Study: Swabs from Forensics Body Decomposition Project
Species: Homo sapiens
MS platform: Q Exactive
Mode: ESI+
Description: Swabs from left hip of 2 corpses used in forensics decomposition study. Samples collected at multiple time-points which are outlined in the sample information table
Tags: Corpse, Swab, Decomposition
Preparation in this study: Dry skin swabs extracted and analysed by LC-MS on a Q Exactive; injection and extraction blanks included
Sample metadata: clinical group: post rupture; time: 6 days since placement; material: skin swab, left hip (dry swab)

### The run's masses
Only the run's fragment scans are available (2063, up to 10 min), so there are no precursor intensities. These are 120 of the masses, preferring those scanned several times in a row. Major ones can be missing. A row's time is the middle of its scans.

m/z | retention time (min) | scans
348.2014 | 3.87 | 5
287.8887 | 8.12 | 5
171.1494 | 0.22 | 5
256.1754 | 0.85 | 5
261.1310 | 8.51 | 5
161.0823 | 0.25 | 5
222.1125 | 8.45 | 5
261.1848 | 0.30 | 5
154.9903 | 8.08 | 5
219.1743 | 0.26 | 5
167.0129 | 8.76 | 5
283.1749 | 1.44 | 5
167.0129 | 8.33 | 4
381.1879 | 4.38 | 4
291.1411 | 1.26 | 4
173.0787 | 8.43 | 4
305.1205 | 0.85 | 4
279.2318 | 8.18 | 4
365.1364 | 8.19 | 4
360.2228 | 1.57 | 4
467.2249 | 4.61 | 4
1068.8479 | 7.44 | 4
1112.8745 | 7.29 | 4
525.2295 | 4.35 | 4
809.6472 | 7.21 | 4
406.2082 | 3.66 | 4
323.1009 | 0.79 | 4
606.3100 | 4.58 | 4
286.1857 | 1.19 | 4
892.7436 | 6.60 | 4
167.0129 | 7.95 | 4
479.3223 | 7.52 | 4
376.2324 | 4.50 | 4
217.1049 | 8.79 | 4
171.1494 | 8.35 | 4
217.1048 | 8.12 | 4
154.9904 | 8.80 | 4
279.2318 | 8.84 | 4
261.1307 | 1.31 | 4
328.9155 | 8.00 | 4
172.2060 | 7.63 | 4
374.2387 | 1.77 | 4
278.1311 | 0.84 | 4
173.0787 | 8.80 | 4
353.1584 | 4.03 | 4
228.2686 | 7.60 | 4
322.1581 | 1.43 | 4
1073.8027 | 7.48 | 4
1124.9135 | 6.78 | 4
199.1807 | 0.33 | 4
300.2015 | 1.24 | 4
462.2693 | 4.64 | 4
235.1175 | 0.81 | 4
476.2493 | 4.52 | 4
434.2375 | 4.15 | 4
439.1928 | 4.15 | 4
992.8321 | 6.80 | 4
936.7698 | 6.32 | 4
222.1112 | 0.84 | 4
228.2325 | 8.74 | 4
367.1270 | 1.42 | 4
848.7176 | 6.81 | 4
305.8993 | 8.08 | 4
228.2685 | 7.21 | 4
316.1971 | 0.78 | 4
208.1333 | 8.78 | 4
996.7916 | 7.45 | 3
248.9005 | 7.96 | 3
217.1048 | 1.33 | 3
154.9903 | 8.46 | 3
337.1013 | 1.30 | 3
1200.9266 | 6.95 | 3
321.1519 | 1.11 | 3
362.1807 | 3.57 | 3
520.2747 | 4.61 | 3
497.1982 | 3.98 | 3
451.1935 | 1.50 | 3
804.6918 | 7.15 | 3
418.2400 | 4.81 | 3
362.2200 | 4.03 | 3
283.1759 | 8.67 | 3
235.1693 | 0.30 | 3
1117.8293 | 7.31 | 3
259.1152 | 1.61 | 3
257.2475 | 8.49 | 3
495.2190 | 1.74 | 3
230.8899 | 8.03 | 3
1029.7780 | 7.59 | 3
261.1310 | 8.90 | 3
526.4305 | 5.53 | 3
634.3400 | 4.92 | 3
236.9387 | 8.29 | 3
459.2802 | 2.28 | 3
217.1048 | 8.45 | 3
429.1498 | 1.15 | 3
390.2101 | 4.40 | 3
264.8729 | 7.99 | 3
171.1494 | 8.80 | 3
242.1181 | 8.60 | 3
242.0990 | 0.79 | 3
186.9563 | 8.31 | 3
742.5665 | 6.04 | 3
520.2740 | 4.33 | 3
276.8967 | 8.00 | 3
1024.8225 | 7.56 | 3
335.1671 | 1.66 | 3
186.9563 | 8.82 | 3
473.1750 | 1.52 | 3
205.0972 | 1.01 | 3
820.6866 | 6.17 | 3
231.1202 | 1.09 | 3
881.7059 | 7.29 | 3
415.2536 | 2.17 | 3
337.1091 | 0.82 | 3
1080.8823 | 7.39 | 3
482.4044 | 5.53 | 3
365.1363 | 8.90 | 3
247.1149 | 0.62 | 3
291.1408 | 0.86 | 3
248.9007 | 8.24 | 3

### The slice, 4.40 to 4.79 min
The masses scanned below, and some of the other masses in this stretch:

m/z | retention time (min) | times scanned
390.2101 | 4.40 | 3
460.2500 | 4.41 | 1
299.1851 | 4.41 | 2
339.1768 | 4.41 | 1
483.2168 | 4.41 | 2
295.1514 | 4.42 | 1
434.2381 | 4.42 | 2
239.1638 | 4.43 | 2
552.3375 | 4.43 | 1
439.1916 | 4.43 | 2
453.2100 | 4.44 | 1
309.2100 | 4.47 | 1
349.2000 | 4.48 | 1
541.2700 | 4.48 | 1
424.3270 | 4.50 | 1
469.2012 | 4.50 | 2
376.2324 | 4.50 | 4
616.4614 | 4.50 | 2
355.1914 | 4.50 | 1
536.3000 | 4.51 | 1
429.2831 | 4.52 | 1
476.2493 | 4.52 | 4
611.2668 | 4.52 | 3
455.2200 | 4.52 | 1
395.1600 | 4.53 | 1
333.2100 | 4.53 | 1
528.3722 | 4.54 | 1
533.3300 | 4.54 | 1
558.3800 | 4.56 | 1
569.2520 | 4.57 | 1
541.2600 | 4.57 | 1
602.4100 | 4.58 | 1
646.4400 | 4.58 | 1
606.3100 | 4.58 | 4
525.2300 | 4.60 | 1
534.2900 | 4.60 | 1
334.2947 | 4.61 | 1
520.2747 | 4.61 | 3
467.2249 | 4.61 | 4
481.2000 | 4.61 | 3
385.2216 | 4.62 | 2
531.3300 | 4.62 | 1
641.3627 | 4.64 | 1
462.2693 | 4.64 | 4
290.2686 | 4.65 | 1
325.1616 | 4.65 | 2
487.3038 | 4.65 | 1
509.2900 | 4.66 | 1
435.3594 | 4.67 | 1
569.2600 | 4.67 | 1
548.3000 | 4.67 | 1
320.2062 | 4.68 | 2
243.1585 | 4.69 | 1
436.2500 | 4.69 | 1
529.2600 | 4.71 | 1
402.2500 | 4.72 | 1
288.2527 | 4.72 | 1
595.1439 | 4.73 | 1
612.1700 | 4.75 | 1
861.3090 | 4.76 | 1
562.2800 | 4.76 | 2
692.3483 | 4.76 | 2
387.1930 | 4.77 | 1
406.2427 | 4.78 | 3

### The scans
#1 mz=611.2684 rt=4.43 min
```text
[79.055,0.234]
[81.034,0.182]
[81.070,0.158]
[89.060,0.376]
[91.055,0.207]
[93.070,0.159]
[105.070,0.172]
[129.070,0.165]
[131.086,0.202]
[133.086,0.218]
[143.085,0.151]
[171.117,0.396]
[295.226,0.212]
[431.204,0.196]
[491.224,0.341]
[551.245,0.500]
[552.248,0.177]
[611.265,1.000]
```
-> Best ion formula, uncertain: C28H44NaO13+.
Assigned peaks: 79.055 = C6H7+; 81.034 = C5H5O+; 81.070 = C6H9+; 89.060 = C4H9O2+; 91.055 = C7H7+; 93.070 = C7H9+; 105.070 = C8H9+; 129.070 = C10H9+; 131.086 = C10H11+; 143.085 = C11H11+; 431.204 = C22H32NaO7+ loss of C6H12O6; 551.245 = C26H40NaO11+ loss of C2H4O2; 611.265 = C28H44NaO13+ (precursor)

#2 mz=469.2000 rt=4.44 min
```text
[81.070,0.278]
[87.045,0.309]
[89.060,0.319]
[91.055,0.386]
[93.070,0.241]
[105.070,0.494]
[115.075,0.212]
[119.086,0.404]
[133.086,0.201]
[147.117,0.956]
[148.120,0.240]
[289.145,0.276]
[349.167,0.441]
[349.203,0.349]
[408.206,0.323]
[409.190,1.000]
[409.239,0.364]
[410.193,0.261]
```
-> Best ion formula, uncertain: C21H34NaO10+. Another ion of the same compound would help confirm this.
Assigned peaks: 81.070 = C6H9+; 87.045 = C4H7O2+; 89.060 = C4H9O2+; 91.055 = C7H7+; 93.070 = C7H9+; 105.070 = C8H9+; 115.075 = C6H11O2+; 119.086 = C9H11+; 147.117 = C11H15+; 349.203 = C20H29O5+; 409.190 = C21H29O8+

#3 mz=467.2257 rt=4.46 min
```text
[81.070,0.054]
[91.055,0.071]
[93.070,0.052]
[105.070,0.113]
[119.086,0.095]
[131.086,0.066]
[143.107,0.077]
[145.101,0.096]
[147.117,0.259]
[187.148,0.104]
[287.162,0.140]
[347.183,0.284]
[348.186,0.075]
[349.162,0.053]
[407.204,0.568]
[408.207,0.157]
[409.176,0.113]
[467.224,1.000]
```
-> C22H36NaO9+; most likely C22H36O9 as [M+Na]+. No structure assigned.
Assigned peaks: 81.070 = C6H9+; 91.055 = C7H7+; 93.070 = C7H9+; 105.070 = C8H9+; 119.086 = C9H11+; 131.086 = C10H11+; 143.107 = C8H15O2+; 145.101 = C11H13+; 147.117 = C11H15+; 287.162 = C16H24NaO3+ loss of C6H12O6; 407.204 = C20H32NaO7+ loss of C2H4O2; 467.224 = C22H36NaO9+ (precursor)

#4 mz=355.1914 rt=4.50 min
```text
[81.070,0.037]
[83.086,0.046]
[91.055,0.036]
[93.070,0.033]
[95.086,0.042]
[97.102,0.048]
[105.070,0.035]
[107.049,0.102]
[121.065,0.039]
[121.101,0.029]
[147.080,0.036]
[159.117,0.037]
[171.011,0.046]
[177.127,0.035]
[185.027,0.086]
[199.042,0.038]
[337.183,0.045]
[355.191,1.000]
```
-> Best ion formula, uncertain: C19H31O4S+.
Assigned peaks: 81.070 = C6H9+; 83.086 = C6H11+; 91.055 = C7H7+; 93.070 = C7H9+; 95.086 = C7H11+; 97.102 = C7H13+; 105.070 = C8H9+; 107.049 = C7H7O+; 121.065 = C8H9O+; 121.101 = C9H13+; 147.080 = C10H11O+; 159.117 = C12H15+ loss of C7H16O4S; 171.011 = C7H7O3S+ loss of C12H24O; 177.127 = C12H17O+ loss of C7H14O3S; 185.027 = C8H9O3S+ loss of C11H22O; 199.042 = C9H11O3S+ loss of C10H20O; 337.183 = C19H29O3S+ loss of H2O; 355.191 = C19H31O4S+ (precursor)

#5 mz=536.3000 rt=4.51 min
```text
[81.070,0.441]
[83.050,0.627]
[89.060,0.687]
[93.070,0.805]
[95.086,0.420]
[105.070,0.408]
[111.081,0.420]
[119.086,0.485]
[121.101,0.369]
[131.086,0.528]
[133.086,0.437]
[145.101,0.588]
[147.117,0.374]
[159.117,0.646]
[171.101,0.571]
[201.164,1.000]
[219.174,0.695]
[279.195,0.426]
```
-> C25H46NO11+; most likely C25H42O11 as [M+NH4]+. No structure assigned. This scan alone may not settle the call.
Assigned peaks: 81.070 = C6H9+; 83.050 = C5H7O+; 89.060 = C4H9O2+; 93.070 = C7H9+; 95.086 = C7H11+; 105.070 = C8H9+; 111.081 = C7H11O+; 119.086 = C9H11+; 121.101 = C9H13+; 131.086 = C10H11+; 145.101 = C11H13+; 147.117 = C11H15+; 159.117 = C12H15+; 171.101 = C9H15O3+; 201.164 = C15H21+; 219.174 = C15H23O+; 279.195 = C17H27O3+

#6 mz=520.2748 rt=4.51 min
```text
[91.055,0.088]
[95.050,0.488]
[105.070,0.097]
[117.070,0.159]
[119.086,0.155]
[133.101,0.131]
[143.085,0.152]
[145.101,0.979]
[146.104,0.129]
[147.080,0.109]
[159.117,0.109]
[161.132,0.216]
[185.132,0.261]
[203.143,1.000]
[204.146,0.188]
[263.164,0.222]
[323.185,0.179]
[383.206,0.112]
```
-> Best ion formula, uncertain: C24H42NO11+. Another ion of the same compound would help confirm this.
Assigned peaks: 91.055 = C7H7+; 95.050 = C6H7O+; 105.070 = C8H9+; 117.070 = C9H9+; 119.086 = C9H11+; 143.085 = C11H11+; 145.101 = C11H13+; 147.080 = C10H11O+; 159.117 = C12H15+; 161.132 = C12H17+; 185.132 = C14H17+; 203.143 = C14H19O+; 263.164 = C16H23O3+; 323.185 = C18H27O5+ loss of C6H15NO6; 383.206 = C20H31O7+ loss of C4H11NO4

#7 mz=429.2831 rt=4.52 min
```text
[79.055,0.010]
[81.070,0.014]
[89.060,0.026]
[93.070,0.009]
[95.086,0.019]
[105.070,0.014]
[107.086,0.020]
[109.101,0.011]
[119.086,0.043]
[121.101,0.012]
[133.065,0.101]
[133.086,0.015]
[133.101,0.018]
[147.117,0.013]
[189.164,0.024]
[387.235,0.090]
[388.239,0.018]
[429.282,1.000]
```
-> Mass differences fit C3H6 to 387.235. By mass alone: 89.060 C4H9O2+, 79.055 C6H7+. Tentative formulas, best first: C23H41O7+ 0.33. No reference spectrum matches.

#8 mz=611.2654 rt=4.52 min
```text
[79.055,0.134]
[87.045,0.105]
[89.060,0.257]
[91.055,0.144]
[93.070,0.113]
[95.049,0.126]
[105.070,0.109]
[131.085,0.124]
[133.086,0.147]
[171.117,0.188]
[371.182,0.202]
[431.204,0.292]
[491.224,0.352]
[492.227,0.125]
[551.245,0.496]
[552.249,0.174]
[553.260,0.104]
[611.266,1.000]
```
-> Mass differences fit C2H4O2 to 551.245, C6H12O6 to 431.204. By mass alone: 89.060 C4H9O2+, 87.045 C4H7O2+, 79.055 C6H7+. Tentative formulas, best first: C37H39O8+ 0.09. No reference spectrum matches.

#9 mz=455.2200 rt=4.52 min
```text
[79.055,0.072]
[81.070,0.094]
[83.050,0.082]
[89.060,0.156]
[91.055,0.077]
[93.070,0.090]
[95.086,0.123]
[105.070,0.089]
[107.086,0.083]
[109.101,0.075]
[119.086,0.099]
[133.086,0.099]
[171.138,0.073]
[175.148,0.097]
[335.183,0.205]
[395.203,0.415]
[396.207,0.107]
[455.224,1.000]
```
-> C21H36NaO9+; most likely C21H36O9 as [M+Na]+. No structure assigned. Another ion of the same compound would help confirm this.
Assigned peaks: 79.055 = C6H7+; 81.070 = C6H9+; 83.050 = C5H7O+; 89.060 = C4H9O2+; 91.055 = C7H7+; 93.070 = C7H9+; 95.086 = C7H11+; 105.070 = C8H9+; 107.086 = C8H11+; 109.101 = C8H13+; 119.086 = C9H11+; 171.138 = C10H19O2+; 395.203 = C19H32NaO7+ loss of C2H4O2; 455.224 = C21H36NaO9+ (precursor)

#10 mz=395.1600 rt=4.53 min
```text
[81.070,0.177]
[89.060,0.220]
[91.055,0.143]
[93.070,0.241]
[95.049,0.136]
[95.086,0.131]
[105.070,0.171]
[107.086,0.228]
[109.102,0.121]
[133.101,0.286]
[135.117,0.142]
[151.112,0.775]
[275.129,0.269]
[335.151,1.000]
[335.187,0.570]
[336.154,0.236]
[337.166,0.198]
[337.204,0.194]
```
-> By mass alone: 89.060 C4H9O2+, 81.070 C6H9+. No confident formula. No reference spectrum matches.

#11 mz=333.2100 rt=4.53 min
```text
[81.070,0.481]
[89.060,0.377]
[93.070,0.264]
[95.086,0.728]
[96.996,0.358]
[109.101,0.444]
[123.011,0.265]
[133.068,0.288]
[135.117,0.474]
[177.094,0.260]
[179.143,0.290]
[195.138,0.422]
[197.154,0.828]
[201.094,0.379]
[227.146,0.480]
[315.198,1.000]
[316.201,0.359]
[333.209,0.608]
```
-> Mass differences fit H2O to 315.198. Tentative formulas, best first: C17H33O4S+ 0.84. If right, neutral C17H32O4S, [M+H]+. Under C17H33O4S+: assigned product ions: 315.198 C17H31O3S+, 227.146 C13H23OS+, 201.094 C10H17O2S+, 197.154 C12H21O2+, 195.138 C12H19O2+, 179.143 C12H19O+, 177.094 C8H17O2S+, 135.117 C10H15+, 133.068 C6H13OS+, 123.011 C3H7O3S+, 109.101 C8H13+, 96.996 CH5O3S+, 95.086 C7H11+, 93.070 C7H9+, 81.070 C6H9+. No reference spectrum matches.

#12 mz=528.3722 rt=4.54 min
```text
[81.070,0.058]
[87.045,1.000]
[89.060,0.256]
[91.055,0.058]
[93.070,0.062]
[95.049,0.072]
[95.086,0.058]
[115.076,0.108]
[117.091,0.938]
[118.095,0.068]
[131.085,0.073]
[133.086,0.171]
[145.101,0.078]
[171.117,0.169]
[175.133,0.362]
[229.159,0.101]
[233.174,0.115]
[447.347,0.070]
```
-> By mass alone: 91.055 C7H7+, 89.060 C4H9O2+, 87.045 C4H7O2+, 81.070 C6H9+. No confident formula. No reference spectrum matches.

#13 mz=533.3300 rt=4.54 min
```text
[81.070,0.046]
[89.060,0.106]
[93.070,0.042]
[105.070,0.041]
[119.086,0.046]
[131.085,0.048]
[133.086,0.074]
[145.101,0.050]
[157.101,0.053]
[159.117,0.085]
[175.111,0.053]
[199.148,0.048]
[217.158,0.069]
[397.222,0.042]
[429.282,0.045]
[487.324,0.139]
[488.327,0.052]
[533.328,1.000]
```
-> Best ion formula, uncertain: C27H49O10+. The call may need more than this one scan.
Assigned peaks: 81.070 = C6H9+; 89.060 = C4H9O2+; 93.070 = C7H9+; 105.070 = C8H9+; 119.086 = C9H11+; 131.085 = C10H11+; 145.101 = C11H13+; 157.101 = C12H13+; 159.117 = C12H15+; 175.111 = C12H15O+; 199.148 = C15H19+; 217.158 = C15H21O+; 429.282 = C23H41O7+ loss of C4H8O3; 487.324 = C26H47O8+ loss of CH2O2; 533.328 = C27H49O10+ (precursor)

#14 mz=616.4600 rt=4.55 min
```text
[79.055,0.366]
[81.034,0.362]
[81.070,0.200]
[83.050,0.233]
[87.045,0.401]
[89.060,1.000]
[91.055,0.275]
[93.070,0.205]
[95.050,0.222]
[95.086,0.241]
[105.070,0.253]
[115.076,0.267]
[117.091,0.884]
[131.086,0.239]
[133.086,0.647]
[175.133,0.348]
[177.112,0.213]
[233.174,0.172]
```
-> [M+NH4]+ of C30H62O11; probably PPG (10), CC(O)COC(C)COC(C)COC(C)COC(C)COC(C)COC(C)COC(C)COC(C)COC(C)CO or a near isomer. Likely class: Organooxygen compounds. This scan alone may not settle the call.
Ranked candidates for C30H62O11 [M+NH4]+: PPG (10), CC(O)COC(C)COC(C)COC(C)COC(C)COC(C)COC(C)COC(C)COC(C)COC(C)CO (0.39); CC(O)COC(C)COC(C)COC(C)COC(C)COCC(C)OCC(C)OCC(C)OCC(C)OCC(C)O (0.08); something else (0.53)
Assigned peaks: 79.055 = C6H7+; 81.034 = C5H5O+; 81.070 = C6H9+; 83.050 = C5H7O+; 87.045 = C4H7O2+; 89.060 = C4H9O2+; 91.055 = C7H7+; 93.070 = C7H9+; 95.050 = C6H7O+; 95.086 = C7H11+; 105.070 = C8H9+; 115.076 = C6H11O2+; 117.091 = C6H13O2+; 131.086 = C10H11+; 175.133 = C9H19O3+; 233.174 = C12H25O4+

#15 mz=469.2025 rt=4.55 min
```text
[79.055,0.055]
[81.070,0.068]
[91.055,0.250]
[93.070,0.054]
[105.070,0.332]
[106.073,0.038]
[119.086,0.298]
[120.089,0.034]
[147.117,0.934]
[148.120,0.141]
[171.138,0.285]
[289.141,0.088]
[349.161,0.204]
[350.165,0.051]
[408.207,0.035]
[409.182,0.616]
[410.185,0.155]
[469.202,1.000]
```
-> C21H34NaO10+; most likely C21H34O10 as [M+Na]+. No structure assigned. Another ion of the same compound would help confirm this.
Assigned peaks: 79.055 = C6H7+; 81.070 = C6H9+; 91.055 = C7H7+; 93.070 = C7H9+; 105.070 = C8H9+; 119.086 = C9H11+; 147.117 = C11H15+; 171.138 = C10H19O2+; 289.141 = C15H22NaO4+ loss of C6H12O6; 349.161 = C17H26NaO6+ loss of C4H8O4; 409.182 = C19H30NaO8+ loss of C2H4O2; 469.202 = C21H34NaO10+ (precursor)

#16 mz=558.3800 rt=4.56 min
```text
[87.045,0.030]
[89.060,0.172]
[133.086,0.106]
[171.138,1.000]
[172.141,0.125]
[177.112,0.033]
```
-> [M+NH4]+ of C26H52O11, probably CCCCCCCC(=O)OCCOCCOCCOCCOCCOCCOCCOCCOCCO.
Ranked candidates for C26H52O11 [M+NH4]+: CCCCCCCC(=O)OCCOCCOCCOCCOCCOCCOCCOCCOCCO (0.74); CCCCC(CC)C(=O)OCCOCCOCCOCCOCCOCCOCCOCCOCCO (0.05); something else (0.21)
Assigned peaks: 89.060 = C4H9O2+ (piece *CCOCCO); 171.138 = C10H19O2+ (piece *CCOC(=O)CCCCCCC)

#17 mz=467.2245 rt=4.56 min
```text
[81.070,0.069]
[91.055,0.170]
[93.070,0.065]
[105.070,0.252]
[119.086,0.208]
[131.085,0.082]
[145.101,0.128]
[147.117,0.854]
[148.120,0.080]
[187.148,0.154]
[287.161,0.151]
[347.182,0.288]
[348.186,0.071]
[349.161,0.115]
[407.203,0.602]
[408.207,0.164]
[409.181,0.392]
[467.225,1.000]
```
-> C22H36NaO9+; most likely C22H36O9 as [M+Na]+. No structure assigned.
Assigned peaks: 81.070 = C6H9+; 91.055 = C7H7+; 93.070 = C7H9+; 105.070 = C8H9+; 119.086 = C9H11+; 131.085 = C10H11+; 145.101 = C11H13+; 147.117 = C11H15+; 287.161 = C16H24NaO3+ loss of C6H12O6; 349.161 = C17H26NaO6+ loss of C5H10O3; 407.203 = C20H32NaO7+ loss of C2H4O2; 409.181 = C19H30NaO8+ loss of C3H6O; 467.225 = C22H36NaO9+ (precursor)

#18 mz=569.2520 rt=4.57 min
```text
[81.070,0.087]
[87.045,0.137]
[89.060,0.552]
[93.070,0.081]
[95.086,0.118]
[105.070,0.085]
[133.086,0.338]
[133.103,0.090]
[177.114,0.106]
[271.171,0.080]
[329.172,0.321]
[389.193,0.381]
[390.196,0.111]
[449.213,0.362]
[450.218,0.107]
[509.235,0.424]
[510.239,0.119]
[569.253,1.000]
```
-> C26H42NaO12+; most likely C26H42O12 as [M+Na]+. No structure assigned. Another ion of the same compound would help confirm this.
Assigned peaks: 81.070 = C6H9+; 87.045 = C4H7O2+; 89.060 = C4H9O2+; 93.070 = C7H9+; 95.086 = C7H11+; 105.070 = C8H9+; 271.171 = C18H23O2+; 329.172 = C18H26NaO4+; 389.193 = C20H30NaO6+ loss of C6H12O6; 509.235 = C24H38NaO10+ loss of C2H4O2; 569.253 = C26H42NaO12+ (precursor)

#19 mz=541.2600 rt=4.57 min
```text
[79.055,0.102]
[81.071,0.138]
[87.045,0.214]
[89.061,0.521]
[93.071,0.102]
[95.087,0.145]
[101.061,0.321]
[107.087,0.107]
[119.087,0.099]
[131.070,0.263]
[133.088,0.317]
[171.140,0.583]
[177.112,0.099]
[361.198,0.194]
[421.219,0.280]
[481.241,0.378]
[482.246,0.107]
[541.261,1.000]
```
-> Mass differences fit C2H4O2 to 481.241, C6H12O6 to 361.198. By mass alone: 107.087 C8H11+, 101.061 C5H9O2+, 95.087 C7H11+, 93.071 C7H9+, 89.061 C4H9O2+, 87.045 C4H7O2+, 81.071 C6H9+, 79.055 C6H7+. No confident formula. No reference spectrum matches.

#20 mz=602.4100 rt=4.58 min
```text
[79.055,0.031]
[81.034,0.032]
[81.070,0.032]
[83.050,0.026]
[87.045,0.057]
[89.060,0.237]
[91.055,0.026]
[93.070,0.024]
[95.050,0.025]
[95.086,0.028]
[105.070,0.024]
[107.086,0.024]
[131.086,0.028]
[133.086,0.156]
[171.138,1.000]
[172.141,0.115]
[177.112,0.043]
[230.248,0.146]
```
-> [M+NH4]+ of C28H56O12; best candidate, uncertain: CCCCCCCC(=O)OCCOCCOCCOCCOCCOCCOCCOCCOCCOCCO. This scan alone may not settle the call.
Ranked candidates for C28H56O12 [M+NH4]+: CCCCCCCC(=O)OCCOCCOCCOCCOCCOCCOCCOCCOCCOCCO (0.51); CCCCC(CC)C(=O)OCCOCCOCCOCCOCCOCCOCCOCCOCCOCCO (0.15); something else (0.34)
Assigned peaks: 87.045 = C4H7O2+; 89.060 = C4H9O2+; 171.138 = C10H19O2+; 230.248 = C14H32NO+

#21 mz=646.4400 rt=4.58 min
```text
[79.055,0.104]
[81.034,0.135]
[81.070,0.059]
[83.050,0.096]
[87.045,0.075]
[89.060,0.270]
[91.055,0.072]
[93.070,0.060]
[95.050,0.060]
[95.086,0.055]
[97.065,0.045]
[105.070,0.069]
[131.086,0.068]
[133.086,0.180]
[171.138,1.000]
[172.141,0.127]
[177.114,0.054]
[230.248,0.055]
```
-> By mass alone: 89.060 C4H9O2+, 87.045 C4H7O2+, 81.070 C6H9+, 79.055 C6H7+. No confident formula. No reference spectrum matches.

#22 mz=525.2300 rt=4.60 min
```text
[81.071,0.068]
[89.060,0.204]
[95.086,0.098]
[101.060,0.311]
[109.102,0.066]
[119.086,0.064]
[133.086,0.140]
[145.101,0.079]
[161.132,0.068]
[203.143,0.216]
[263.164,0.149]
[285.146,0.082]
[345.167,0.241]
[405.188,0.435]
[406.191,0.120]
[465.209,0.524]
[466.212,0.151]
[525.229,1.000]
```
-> C24H38NaO11+; most likely C24H38O11 as [M+Na]+. No structure assigned.
Assigned peaks: 81.071 = C6H9+; 89.060 = C4H9O2+; 95.086 = C7H11+; 101.060 = C5H9O2+; 109.102 = C8H13+; 119.086 = C9H11+; 145.101 = C11H13+; 161.132 = C12H17+; 285.146 = C16H22NaO3+; 345.167 = C18H26NaO5+ loss of C6H12O6; 465.209 = C22H34NaO9+ loss of C2H4O2; 525.229 = C24H38NaO11+ (precursor)

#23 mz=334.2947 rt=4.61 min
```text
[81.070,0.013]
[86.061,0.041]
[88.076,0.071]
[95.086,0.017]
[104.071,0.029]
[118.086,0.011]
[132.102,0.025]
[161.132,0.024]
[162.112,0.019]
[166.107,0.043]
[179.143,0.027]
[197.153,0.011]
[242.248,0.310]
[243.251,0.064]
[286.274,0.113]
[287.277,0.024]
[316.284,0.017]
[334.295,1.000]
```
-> C18H40NO4+; most likely C18H39NO4 as [M+H]+. No structure assigned.
Ranked candidates for C18H39NO4 [M+H]+: CCCCCCCCCCCC[N+]([O-])(CCO)CCOCCO (in silico) (0.12); 3-[2,3-dihydroxypropyl(dodecyl)amino]propane-1,2-diol, CCCCCCCCCCCCN(CC(O)CO)CC(O)CO (0.12); something else (0.76)
Assigned peaks: 81.070 = C6H9+; 86.061 = C4H8NO+; 88.076 = C4H10NO+; 95.086 = C7H11+; 104.071 = C4H10NO2+; 132.102 = C6H14NO2+; 161.132 = C12H17+; 162.112 = C7H16NO3+ loss of C11H24O; 166.107 = C6H16NO4+ loss of C12H24; 179.143 = C12H19O+; 242.248 = C15H32NO+ loss of C3H8O3; 286.274 = C17H36NO2+ loss of CH4O2; 316.284 = C18H38NO3+ loss of H2O; 334.295 = C18H40NO4+ (precursor)

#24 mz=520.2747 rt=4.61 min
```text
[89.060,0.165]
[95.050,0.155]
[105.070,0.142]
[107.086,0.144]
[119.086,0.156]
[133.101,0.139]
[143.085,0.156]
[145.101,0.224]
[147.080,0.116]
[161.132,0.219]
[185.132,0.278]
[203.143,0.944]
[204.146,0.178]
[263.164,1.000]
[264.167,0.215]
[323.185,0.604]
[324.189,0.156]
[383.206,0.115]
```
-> Elutes with scan 22, and the two masses fit one molecule, C24H38O11, as [M+Na]+ there and [M+NH4]+ here. The ion is then C24H42NO11+.
Assigned peaks: 89.060 = C4H9O2+; 95.050 = C6H7O+; 105.070 = C8H9+; 107.086 = C8H11+; 119.086 = C9H11+; 143.085 = C11H11+; 145.101 = C11H13+; 147.080 = C10H11O+; 161.132 = C12H17+; 185.132 = C14H17+; 203.143 = C14H19O+; 263.164 = C16H23O3+; 323.185 = C18H27O5+ loss of C6H15NO6; 383.206 = C20H31O7+ loss of C4H11NO4

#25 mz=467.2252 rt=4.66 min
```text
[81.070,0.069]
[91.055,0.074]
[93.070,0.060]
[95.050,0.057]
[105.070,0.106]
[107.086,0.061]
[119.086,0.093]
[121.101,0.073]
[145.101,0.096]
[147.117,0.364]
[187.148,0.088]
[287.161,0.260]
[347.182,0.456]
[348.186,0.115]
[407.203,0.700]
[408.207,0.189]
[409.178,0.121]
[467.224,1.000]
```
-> C22H36NaO9+; most likely C22H36O9 as [M+Na]+. No structure assigned.
Assigned peaks: 81.070 = C6H9+; 91.055 = C7H7+; 93.070 = C7H9+; 95.050 = C6H7O+; 105.070 = C8H9+; 107.086 = C8H11+; 119.086 = C9H11+; 121.101 = C9H13+; 145.101 = C11H13+; 147.117 = C11H15+; 287.161 = C16H24NaO3+ loss of C6H12O6; 407.203 = C20H32NaO7+ loss of C2H4O2; 467.224 = C22H36NaO9+ (precursor)

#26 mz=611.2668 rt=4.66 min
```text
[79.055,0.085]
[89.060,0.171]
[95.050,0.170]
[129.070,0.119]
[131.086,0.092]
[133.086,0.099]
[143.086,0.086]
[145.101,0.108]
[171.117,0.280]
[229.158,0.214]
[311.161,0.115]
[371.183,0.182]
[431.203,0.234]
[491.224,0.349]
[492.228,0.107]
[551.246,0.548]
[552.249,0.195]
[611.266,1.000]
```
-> Best ion formula, uncertain: C28H44NaO13+.
Assigned peaks: 79.055 = C6H7+; 89.060 = C4H9O2+; 95.050 = C6H7O+; 129.070 = C10H9+; 131.086 = C10H11+; 143.086 = C11H11+; 145.101 = C11H13+; 371.183 = C20H28NaO5+; 431.203 = C22H32NaO7+ loss of C6H12O6; 551.246 = C26H40NaO11+ loss of C2H4O2; 611.266 = C28H44NaO13+ (precursor)

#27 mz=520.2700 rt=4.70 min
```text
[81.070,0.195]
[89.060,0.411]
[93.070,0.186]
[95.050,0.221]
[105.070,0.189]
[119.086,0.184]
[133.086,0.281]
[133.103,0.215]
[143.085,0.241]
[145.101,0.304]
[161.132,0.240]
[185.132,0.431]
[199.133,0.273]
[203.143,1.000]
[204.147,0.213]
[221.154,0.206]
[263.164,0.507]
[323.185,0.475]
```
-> Appears at about the same time as scan 22, and the two masses fit one molecule, C24H38O11, as [M+Na]+ there and [M+NH4]+ here. That would make the ion C24H42NO11+.
Assigned peaks: 81.070 = C6H9+; 89.060 = C4H9O2+; 93.070 = C7H9+; 95.050 = C6H7O+; 105.070 = C8H9+; 119.086 = C9H11+; 143.085 = C11H11+; 145.101 = C11H13+; 161.132 = C12H17+; 185.132 = C14H17+; 199.133 = C11H19O3+; 203.143 = C14H19O+; 221.154 = C14H21O2+; 263.164 = C16H23O3+; 323.185 = C18H27O5+ loss of C6H15NO6

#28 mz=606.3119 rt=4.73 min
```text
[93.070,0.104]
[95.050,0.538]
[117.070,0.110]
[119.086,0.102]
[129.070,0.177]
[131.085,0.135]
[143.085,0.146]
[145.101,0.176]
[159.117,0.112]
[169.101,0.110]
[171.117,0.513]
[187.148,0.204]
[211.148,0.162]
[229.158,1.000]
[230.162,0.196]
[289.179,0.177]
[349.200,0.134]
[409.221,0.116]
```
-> C28H48NO13+; most likely C28H44O13 as [M+NH4]+. No structure assigned.
Assigned peaks: 93.070 = C7H9+; 95.050 = C6H7O+; 117.070 = C9H9+; 119.086 = C9H11+; 129.070 = C10H9+; 131.085 = C10H11+; 143.085 = C11H11+; 145.101 = C11H13+; 159.117 = C12H15+; 169.101 = C13H13+; 171.117 = C13H15+; 187.148 = C14H19+; 211.148 = C16H19+; 229.158 = C16H21O+; 289.179 = C18H25O3+; 349.200 = C20H29O5+; 409.221 = C22H33O7+ loss of C6H15NO6

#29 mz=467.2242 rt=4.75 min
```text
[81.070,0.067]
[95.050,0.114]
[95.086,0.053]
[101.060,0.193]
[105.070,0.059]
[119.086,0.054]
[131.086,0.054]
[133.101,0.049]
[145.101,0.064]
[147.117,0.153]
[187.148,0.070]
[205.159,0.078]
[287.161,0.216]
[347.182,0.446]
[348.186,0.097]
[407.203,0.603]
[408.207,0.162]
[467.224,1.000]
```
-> C22H36NaO9+; most likely C22H36O9 as [M+Na]+. No structure assigned.
Assigned peaks: 81.070 = C6H9+; 95.050 = C6H7O+; 95.086 = C7H11+; 101.060 = C5H9O2+; 105.070 = C8H9+; 119.086 = C9H11+; 131.086 = C10H11+; 145.101 = C11H13+; 147.117 = C11H15+; 287.161 = C16H24NaO3+ loss of C6H12O6; 407.203 = C20H32NaO7+ loss of C2H4O2; 467.224 = C22H36NaO9+ (precursor)

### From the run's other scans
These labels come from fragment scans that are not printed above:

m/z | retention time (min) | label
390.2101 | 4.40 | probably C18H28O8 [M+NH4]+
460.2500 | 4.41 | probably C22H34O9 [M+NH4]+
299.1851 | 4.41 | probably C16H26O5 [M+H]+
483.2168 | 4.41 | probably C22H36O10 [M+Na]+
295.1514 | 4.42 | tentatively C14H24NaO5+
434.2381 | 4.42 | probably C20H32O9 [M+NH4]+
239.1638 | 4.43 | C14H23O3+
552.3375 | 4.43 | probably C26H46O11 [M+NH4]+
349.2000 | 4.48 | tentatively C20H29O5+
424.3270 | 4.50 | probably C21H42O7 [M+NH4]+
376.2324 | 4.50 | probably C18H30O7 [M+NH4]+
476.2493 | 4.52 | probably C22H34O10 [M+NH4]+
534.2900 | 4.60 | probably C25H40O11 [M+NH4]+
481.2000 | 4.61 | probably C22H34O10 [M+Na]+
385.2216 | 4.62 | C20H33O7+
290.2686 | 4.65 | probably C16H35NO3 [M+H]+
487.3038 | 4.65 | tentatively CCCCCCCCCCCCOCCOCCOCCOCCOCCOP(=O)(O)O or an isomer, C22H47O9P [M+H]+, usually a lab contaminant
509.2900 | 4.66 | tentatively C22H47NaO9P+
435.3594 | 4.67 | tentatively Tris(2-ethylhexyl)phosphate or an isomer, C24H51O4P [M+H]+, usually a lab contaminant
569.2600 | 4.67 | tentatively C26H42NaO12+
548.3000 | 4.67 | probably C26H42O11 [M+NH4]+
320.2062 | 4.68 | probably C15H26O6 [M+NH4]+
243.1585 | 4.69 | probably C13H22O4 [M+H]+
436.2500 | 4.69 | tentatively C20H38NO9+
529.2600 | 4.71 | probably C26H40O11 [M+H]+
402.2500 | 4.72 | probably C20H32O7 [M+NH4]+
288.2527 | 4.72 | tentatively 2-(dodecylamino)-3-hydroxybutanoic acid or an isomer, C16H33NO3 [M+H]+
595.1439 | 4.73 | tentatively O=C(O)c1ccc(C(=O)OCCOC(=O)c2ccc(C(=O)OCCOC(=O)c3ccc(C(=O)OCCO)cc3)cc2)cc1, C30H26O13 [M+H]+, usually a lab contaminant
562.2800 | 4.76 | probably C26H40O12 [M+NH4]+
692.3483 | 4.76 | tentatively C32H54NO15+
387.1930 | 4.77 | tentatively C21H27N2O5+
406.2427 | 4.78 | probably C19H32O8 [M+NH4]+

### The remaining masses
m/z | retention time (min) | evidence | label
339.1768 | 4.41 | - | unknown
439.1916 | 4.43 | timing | probably [M+Na]+ of the molecule that gives 434.2381 (C20H32O9)
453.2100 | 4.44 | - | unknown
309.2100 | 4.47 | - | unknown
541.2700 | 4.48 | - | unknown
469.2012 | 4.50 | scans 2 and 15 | probably C21H34O10 [M+Na]+
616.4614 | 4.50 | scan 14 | likely PPG (10) or an isomer, C30H62O11 [M+NH4]+, usually a lab contaminant
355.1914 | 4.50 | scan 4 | tentatively C19H31O4S+
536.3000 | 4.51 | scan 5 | probably C25H42O11 [M+NH4]+
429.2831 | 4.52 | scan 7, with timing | probably [M+Na]+ of the molecule that gives 424.3270 (C21H42O7)
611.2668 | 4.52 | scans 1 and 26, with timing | probably [M+Na]+ of the molecule that gives 606.3100 (C28H44O13)
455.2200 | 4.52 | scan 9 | probably C21H36O9 [M+Na]+
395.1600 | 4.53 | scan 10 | unknown
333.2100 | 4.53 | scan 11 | unknown
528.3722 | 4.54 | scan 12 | unknown
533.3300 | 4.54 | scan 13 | tentatively C27H49O10+
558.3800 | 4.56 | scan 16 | likely CCCCCCCC(=O)OCCOCCOCCOCCOCCOCCOCCOCCOCCO, C26H52O11 [M+NH4]+, usually a lab contaminant
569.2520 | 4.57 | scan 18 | probably C26H42O12 [M+Na]+
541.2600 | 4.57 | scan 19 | unknown
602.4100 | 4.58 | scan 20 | tentatively CCCCCCCC(=O)OCCOCCOCCOCCOCCOCCOCCOCCOCCOCCO, C28H56O12 [M+NH4]+, usually a lab contaminant
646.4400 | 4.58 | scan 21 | unknown
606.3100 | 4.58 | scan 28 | probably C28H44O13 [M+NH4]+
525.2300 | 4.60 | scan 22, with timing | probably [M+Na]+ of the molecule that gives 520.2747 (C24H38O11)
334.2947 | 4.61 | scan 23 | probably C18H39NO4 [M+H]+
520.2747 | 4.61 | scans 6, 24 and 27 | probably C24H38O11 [M+NH4]+
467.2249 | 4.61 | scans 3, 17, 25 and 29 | probably C22H36O9 [M+Na]+
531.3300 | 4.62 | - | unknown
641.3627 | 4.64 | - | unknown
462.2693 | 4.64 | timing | probably [M+NH4]+ of the molecule that gives 467.2249 (C22H36O9)
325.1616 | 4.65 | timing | probably [M+Na]+ of the molecule that gives 320.2062 (C15H26O6)
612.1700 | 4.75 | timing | probably [M+NH4]+ of the molecule that gives 595.1439 (C30H26O13), usually a lab contaminant
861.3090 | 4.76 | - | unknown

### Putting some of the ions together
- At 4.42 min, 2 masses probably come from one molecule, C20H32O9: 434.2381 [M+NH4]+ and 439.1916 [M+Na]+.
- At 4.50 min, 2 masses probably come from one molecule, C21H42O7: 424.3270 [M+NH4]+ and 429.2831 [M+Na]+.
- At 4.58 min, 2 masses probably come from one molecule, C28H44O13: 606.3100 [M+NH4]+ and 611.2668 [M+Na]+.
- At 4.61 min, 2 masses probably come from one molecule, C24H38O11: 520.2747 [M+NH4]+ and 525.2300 [M+Na]+.
- At 4.61 min, 2 masses probably come from one molecule, C22H36O9: 467.2249 [M+Na]+ and 462.2693 [M+NH4]+.
- At 4.68 min, 2 masses probably come from one molecule, C15H26O6: 320.2062 [M+NH4]+ and 325.1616 [M+Na]+.
- At 4.73 min, 2 masses probably come from one molecule, tentatively O=C(O)c1ccc(C(=O)OCCOC(=O)c2ccc(C(=O)OCCOC(=O)c3ccc(C(=O)OCCO)cc3)cc2)cc1 (C30H26O13), usually a lab contaminant: 595.1439 [M+H]+ and 612.1700 [M+NH4]+.